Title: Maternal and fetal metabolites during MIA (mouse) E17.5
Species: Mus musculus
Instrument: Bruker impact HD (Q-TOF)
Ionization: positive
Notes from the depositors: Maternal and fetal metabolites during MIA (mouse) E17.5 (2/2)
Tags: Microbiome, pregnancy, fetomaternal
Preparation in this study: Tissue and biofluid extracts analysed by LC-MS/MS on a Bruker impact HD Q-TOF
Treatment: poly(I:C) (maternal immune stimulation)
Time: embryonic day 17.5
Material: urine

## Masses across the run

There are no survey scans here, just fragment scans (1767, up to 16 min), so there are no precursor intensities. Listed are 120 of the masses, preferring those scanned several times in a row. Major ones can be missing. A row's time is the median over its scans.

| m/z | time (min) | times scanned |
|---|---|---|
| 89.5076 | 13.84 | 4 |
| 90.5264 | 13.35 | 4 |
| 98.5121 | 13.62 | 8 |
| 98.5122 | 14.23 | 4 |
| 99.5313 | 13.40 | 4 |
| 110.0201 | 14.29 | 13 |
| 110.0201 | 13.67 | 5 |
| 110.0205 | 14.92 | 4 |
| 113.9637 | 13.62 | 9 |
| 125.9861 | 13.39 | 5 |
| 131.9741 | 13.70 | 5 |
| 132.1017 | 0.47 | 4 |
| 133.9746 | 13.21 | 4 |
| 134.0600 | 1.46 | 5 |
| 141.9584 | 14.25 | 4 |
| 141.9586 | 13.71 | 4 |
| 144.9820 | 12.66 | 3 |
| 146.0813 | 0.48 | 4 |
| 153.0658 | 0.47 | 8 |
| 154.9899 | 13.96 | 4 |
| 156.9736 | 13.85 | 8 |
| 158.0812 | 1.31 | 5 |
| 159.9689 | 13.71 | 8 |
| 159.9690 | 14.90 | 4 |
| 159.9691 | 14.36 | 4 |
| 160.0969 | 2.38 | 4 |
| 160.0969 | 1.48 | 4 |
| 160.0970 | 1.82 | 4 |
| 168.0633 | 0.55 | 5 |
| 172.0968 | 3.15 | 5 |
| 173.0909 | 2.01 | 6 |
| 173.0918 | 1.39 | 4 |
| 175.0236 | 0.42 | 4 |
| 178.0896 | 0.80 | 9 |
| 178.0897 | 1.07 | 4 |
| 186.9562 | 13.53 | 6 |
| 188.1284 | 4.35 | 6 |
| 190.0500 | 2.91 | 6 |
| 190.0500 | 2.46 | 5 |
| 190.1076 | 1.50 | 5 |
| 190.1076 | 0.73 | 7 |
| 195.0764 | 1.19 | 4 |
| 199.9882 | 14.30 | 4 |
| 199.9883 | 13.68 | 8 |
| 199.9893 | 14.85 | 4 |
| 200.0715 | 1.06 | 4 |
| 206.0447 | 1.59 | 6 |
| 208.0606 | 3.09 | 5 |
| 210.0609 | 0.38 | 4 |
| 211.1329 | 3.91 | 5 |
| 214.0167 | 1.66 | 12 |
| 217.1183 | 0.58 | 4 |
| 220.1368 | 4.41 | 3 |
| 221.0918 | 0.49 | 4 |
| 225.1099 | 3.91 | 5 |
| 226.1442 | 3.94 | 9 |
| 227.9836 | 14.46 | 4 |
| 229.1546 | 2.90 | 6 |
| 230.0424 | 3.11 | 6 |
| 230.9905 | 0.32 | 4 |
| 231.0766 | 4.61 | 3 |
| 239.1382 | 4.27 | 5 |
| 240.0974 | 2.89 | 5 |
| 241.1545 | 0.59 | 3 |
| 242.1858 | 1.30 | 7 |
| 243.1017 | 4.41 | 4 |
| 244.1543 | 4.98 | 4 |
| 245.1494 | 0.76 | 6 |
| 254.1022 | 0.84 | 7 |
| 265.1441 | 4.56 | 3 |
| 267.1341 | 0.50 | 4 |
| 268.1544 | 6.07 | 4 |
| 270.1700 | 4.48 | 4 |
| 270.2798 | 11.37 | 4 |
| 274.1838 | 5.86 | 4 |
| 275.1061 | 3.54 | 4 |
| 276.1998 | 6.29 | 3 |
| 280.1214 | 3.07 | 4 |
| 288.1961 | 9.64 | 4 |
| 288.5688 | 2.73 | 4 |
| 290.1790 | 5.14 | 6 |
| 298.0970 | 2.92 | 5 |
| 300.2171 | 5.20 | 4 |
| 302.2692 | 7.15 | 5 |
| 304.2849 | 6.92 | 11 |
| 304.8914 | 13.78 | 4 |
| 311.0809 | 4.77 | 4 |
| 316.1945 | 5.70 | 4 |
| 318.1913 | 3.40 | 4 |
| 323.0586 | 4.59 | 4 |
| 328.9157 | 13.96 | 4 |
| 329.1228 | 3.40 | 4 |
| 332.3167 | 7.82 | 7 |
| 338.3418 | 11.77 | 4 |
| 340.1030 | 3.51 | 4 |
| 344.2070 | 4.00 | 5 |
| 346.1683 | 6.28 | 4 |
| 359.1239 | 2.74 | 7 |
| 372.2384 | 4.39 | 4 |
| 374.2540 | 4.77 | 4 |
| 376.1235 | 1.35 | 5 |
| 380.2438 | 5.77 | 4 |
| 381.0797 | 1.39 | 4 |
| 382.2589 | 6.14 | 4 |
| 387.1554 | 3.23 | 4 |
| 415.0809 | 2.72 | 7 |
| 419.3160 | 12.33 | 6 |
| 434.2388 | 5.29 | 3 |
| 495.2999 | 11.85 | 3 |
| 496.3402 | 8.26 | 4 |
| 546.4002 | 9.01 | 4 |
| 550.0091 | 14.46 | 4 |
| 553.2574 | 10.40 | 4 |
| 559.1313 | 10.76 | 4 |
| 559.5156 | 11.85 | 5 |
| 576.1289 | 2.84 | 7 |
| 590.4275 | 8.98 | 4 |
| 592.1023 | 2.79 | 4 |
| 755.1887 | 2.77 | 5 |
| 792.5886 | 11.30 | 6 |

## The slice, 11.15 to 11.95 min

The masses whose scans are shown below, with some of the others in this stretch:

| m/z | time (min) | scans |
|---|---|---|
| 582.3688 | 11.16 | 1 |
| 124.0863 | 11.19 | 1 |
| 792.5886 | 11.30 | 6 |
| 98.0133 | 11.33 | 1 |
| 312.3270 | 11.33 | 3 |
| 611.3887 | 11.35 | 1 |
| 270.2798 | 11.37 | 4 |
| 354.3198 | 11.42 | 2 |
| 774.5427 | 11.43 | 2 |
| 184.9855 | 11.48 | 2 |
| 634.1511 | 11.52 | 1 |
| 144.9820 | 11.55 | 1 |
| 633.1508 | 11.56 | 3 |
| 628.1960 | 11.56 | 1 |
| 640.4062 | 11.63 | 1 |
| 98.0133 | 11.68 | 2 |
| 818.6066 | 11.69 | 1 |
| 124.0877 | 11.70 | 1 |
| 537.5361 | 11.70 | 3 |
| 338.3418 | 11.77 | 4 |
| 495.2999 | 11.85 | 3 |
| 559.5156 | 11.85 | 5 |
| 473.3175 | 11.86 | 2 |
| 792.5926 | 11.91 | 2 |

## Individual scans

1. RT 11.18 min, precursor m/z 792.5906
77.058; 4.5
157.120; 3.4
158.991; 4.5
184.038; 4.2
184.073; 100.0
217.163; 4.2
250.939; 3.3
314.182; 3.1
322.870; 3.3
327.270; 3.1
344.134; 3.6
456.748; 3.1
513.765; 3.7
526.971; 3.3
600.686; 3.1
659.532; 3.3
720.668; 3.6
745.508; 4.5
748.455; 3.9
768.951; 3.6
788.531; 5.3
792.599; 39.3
ether phosphatidylcholine; PC O-38:6; C46H82NO7P; [M+H]+.
Fragment ions:
m/z 184.073 C5H15NO4P+
m/z 792.599 precursor

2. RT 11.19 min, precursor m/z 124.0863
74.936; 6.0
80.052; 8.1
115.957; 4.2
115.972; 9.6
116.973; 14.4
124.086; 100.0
Best ion formula, uncertain: C6H10N3+. A better scan would help confirm this.

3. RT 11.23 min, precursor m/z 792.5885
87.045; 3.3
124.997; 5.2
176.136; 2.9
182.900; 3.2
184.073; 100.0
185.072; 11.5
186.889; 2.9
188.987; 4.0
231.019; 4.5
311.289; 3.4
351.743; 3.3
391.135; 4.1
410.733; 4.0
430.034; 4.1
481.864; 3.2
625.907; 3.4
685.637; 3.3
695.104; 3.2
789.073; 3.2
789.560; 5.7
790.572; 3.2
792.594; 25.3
Level 3: PC O-38:6 | C46H82NO7P | [M+H]+.
Fragment ions:
m/z 184.073 C5H15NO4P+
m/z 231.019 C12H8O3P+
m/z 792.594 precursor

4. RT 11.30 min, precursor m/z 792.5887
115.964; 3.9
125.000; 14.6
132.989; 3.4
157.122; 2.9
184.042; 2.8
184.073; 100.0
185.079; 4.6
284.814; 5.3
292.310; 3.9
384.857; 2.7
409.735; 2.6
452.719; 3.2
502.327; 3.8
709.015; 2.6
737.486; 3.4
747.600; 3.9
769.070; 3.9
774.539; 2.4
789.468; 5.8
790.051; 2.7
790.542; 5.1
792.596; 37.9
Level 3: PC O-38:6 | C46H82NO7P | [M+H]+.
Fragment ions:
m/z 125.000 C2H6O4P+
m/z 184.073 C5H15NO4P+
m/z 792.596 precursor

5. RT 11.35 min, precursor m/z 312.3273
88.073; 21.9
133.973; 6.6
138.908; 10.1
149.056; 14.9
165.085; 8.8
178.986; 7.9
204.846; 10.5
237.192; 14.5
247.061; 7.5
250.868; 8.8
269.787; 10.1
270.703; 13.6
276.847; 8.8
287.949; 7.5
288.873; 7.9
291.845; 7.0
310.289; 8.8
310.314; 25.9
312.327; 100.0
Best ion formula, uncertain: C20H42NO+. A better scan would help confirm this.

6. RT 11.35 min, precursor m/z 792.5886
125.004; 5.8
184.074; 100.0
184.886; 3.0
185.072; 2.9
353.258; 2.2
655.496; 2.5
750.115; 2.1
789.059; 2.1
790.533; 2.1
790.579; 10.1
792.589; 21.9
ether phosphatidylcholine; PC O-38:6; C46H82NO7P; [M+H]+.

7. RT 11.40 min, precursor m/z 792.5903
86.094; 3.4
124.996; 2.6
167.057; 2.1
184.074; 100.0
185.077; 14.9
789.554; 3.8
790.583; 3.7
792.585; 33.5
Level 3: PC O-38:6 | C46H82NO7P | [M+H]+.
Fragment ions:
m/z 184.074 C5H15NO4P+
m/z 792.585 precursor

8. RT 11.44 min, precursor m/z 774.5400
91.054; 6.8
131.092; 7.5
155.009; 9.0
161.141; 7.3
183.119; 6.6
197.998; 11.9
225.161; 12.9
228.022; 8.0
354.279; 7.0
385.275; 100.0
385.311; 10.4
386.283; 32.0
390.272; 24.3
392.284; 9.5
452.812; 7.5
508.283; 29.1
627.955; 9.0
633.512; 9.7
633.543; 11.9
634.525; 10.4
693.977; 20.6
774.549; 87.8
Best ion formula, uncertain: C45H77NO7P+. Likely class: Glycerophospholipids.
Fragment ions:
m/z 91.054 C7H7+
m/z 225.161 C10H26O3P+
m/z 385.311 C26H41O2+
m/z 508.283 C27H43NO6P+
m/z 774.549 precursor

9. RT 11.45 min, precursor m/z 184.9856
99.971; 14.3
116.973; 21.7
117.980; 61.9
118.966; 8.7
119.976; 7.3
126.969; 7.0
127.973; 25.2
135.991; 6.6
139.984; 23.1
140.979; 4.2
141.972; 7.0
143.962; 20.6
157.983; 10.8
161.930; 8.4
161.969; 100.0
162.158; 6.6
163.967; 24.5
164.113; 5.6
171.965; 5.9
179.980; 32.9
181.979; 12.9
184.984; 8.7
Reads as inorganic or metal-containing ion.

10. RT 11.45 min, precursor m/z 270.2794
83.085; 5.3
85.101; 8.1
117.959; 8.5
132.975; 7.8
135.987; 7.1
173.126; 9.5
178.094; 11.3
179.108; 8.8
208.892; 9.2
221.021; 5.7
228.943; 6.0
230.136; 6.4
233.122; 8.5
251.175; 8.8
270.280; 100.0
Ion formula C17H36NO+; adduct and structure open. A better scan would help confirm this.

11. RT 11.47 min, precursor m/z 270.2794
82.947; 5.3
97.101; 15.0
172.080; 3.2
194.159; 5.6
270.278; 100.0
Ion formula C17H36NO+; adduct and structure open.
Fragment ions:
m/z 97.101 C7H13+
m/z 270.278 precursor

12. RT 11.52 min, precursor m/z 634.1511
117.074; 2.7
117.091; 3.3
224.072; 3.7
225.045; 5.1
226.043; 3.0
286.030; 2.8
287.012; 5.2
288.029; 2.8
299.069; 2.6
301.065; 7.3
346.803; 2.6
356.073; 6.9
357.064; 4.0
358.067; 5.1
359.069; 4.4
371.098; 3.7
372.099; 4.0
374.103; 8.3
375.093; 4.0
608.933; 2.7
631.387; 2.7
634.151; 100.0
Not annotated.

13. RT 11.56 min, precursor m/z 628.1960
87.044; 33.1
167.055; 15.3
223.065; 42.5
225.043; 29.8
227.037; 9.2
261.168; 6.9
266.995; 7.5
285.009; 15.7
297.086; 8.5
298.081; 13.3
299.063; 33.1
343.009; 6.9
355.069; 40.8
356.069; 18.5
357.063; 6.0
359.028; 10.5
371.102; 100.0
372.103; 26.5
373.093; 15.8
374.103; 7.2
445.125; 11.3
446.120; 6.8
Reads as siloxane background ion.

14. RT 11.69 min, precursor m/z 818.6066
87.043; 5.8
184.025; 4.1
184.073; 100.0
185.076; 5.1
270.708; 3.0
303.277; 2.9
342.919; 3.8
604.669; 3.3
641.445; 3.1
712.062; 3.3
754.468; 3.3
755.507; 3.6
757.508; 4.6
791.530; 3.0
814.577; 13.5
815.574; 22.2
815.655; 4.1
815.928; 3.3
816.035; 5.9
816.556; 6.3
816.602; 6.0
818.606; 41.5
Probably PC O-40:7, C48H84NO7P, as [M+H]+.
Fragment ions:
m/z 87.043 C4H7O2+
m/z 184.073 C5H15NO4P+

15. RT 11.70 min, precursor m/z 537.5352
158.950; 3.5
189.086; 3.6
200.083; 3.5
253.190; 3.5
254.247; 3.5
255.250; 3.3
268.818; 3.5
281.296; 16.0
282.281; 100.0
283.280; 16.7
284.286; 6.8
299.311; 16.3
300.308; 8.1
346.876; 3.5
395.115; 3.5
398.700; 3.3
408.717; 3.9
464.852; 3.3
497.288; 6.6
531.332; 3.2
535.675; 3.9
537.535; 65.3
Tentatively N-[2-(hexadecanoylamino)ethyl]hexadecanamide, CCCCCCCCCCCCCCCC(=O)NCCNC(=O)CCCCCCCCCCCCCCC or a related isomer (C34H68N2O2, [M+H]+). Likely class: Fatty Acyls. A better scan would help confirm this.
Fragment ions:
m/z 281.296 C18H37N2+
m/z 282.281 C18H36NO+
m/z 537.535 precursor

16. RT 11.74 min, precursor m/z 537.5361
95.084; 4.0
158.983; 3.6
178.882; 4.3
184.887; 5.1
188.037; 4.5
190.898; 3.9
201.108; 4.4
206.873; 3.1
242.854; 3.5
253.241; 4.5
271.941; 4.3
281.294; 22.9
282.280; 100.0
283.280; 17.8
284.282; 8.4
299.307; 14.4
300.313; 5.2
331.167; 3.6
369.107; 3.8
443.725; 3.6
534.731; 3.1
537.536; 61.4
Likely formula C34H68N2O2 ([M+H]+, ion C34H69N2O2+). Likely class: Fatty Acyls.
Chance of each structure for C34H68N2O2 [M+H]+:
N-[2-(hexadecanoylamino)ethyl]hexadecanamide, CCCCCCCCCCCCCCCC(=O)NCCNC(=O)CCCCCCCCCCCCCCC: 0.37
none of these: 0.63
Fragment ions:
m/z 95.084 C7H11+
m/z 281.294 C18H37N2+
m/z 282.280 C18H36NO+
m/z 299.307 C18H39N2O+
m/z 537.536 precursor

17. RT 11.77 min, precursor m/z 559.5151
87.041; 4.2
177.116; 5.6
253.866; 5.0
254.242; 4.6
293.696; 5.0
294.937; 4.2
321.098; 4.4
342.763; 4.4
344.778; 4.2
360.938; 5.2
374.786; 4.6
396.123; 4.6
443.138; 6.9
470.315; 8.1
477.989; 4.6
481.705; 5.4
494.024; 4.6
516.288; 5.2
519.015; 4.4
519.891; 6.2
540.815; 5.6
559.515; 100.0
Ion formula C34H68N2NaO2+; adduct and structure open. This ion alone may not settle the call.

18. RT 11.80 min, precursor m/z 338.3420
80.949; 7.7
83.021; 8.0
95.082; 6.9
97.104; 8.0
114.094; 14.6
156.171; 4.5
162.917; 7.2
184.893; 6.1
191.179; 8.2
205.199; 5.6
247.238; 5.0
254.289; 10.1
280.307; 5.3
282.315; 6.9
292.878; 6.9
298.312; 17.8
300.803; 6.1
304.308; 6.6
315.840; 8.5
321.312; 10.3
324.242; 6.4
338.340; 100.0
Best ion formula, uncertain: C22H44NO+.

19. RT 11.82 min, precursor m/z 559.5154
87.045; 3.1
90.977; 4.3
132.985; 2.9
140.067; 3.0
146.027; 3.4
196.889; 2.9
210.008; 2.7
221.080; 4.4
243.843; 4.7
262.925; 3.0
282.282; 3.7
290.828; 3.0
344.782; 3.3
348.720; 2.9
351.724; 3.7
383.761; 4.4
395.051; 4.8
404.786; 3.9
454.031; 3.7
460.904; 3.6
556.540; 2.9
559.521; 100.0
Ion formula C34H68N2NaO2+; adduct and structure open. This ion alone may not settle the call.

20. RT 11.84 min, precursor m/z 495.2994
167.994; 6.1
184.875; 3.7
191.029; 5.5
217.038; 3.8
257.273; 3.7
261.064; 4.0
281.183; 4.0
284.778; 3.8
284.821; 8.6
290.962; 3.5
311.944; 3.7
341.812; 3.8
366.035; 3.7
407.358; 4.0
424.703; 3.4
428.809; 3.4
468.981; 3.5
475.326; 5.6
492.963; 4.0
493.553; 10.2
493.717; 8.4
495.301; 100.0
Ion formula C29H45NaO3P+; adduct and structure open. This ion alone may not settle the call.

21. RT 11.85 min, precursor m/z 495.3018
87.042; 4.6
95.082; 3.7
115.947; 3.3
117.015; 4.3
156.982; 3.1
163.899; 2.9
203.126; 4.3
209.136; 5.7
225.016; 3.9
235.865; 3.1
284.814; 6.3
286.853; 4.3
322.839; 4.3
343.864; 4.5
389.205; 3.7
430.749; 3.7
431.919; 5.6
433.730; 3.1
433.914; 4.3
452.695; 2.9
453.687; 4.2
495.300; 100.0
Ion formula C29H45NaO3P+; adduct and structure open. This ion alone may not settle the call.

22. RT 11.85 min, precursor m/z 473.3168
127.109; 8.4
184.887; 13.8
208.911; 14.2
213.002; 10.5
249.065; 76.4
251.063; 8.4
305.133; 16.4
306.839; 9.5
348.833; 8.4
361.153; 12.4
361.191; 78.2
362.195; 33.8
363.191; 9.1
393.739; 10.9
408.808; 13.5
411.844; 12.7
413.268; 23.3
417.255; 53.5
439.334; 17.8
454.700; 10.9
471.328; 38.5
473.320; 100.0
Ion formula C29H46O3P+; adduct and structure open. A better scan would help confirm this.

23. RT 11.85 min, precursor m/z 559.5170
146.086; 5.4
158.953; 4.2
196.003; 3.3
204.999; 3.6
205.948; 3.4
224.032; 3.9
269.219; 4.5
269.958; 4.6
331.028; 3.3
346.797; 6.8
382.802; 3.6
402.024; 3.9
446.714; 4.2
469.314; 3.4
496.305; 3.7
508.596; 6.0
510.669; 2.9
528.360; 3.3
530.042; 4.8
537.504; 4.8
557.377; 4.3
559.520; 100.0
Ion formula C34H68N2NaO2+; adduct and structure open. This ion alone may not settle the call.

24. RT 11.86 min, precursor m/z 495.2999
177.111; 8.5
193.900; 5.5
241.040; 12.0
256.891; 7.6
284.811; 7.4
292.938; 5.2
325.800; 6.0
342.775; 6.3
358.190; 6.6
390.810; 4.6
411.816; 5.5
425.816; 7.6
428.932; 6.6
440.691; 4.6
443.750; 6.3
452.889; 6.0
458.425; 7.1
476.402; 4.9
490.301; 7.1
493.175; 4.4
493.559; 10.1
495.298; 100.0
Ion formula C29H45NaO3P+; adduct and structure open. This ion alone may not settle the call.

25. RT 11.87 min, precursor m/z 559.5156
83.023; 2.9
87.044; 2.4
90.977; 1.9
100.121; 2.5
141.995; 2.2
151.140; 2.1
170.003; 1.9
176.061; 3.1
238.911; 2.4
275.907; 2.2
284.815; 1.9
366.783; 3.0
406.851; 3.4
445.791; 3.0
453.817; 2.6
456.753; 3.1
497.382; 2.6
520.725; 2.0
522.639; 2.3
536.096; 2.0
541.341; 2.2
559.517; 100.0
Best ion formula, uncertain: C34H68N2NaO2+. This ion alone may not settle the call.

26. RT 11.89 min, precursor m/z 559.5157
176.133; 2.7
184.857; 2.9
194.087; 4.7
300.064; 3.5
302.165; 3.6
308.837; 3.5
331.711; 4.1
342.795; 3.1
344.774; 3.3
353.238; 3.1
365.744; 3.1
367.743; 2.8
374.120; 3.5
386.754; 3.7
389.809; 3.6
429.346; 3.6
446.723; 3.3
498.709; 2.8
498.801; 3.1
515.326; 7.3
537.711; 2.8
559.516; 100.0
Best ion formula, uncertain: C34H68N2NaO2+. This ion alone may not settle the call.

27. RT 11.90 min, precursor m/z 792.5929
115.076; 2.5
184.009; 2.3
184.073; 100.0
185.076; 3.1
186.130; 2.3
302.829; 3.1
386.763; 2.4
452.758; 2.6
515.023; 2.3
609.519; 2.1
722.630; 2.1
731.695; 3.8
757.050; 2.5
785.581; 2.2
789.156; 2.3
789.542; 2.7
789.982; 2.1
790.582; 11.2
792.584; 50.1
Level 3: PC O-38:6 | C46H82NO7P | [M+H]+.
Fragment ions:
m/z 184.073 C5H15NO4P+
m/z 792.584 precursor

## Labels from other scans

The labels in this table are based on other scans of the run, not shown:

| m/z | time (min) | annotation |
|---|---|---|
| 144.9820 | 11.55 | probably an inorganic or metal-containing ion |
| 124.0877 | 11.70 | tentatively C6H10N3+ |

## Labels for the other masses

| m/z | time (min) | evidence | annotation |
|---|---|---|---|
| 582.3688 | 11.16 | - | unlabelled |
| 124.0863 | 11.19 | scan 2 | tentatively C6H10N3+ |
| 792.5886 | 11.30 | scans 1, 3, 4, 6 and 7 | PC O-38:6, C46H82NO7P [M+H]+ |
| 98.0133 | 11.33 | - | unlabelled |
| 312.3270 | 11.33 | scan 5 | tentatively C20H42NO+ |
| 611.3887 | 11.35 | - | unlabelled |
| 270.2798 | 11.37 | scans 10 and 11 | probably C17H36NO+ |
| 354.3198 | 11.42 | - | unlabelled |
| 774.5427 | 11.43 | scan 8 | tentatively C45H77NO7P+ |
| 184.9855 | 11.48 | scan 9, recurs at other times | probably an inorganic or metal-containing ion (perhaps background, or a peak's tail) |
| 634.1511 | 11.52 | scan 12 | unlabelled |
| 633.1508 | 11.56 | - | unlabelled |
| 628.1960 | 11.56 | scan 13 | probably a siloxane background ion |
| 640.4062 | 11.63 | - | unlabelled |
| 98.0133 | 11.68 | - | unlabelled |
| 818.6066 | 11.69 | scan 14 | likely PC O-40:7, C48H84NO7P [M+H]+ |
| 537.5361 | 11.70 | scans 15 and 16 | tentatively N-[2-(hexadecanoylamino)ethyl]hexadecanamide or an isomer, C34H68N2O2 [M+H]+, usually a lab contaminant |
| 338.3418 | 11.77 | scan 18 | tentatively C22H44NO+ |
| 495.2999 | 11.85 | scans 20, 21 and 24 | probably C29H45NaO3P+ |
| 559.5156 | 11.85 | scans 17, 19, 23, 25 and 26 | probably C34H68N2NaO2+ |
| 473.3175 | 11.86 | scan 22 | probably C29H46O3P+ |
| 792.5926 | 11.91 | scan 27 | PC O-38:6, C46H82NO7P [M+H]+ |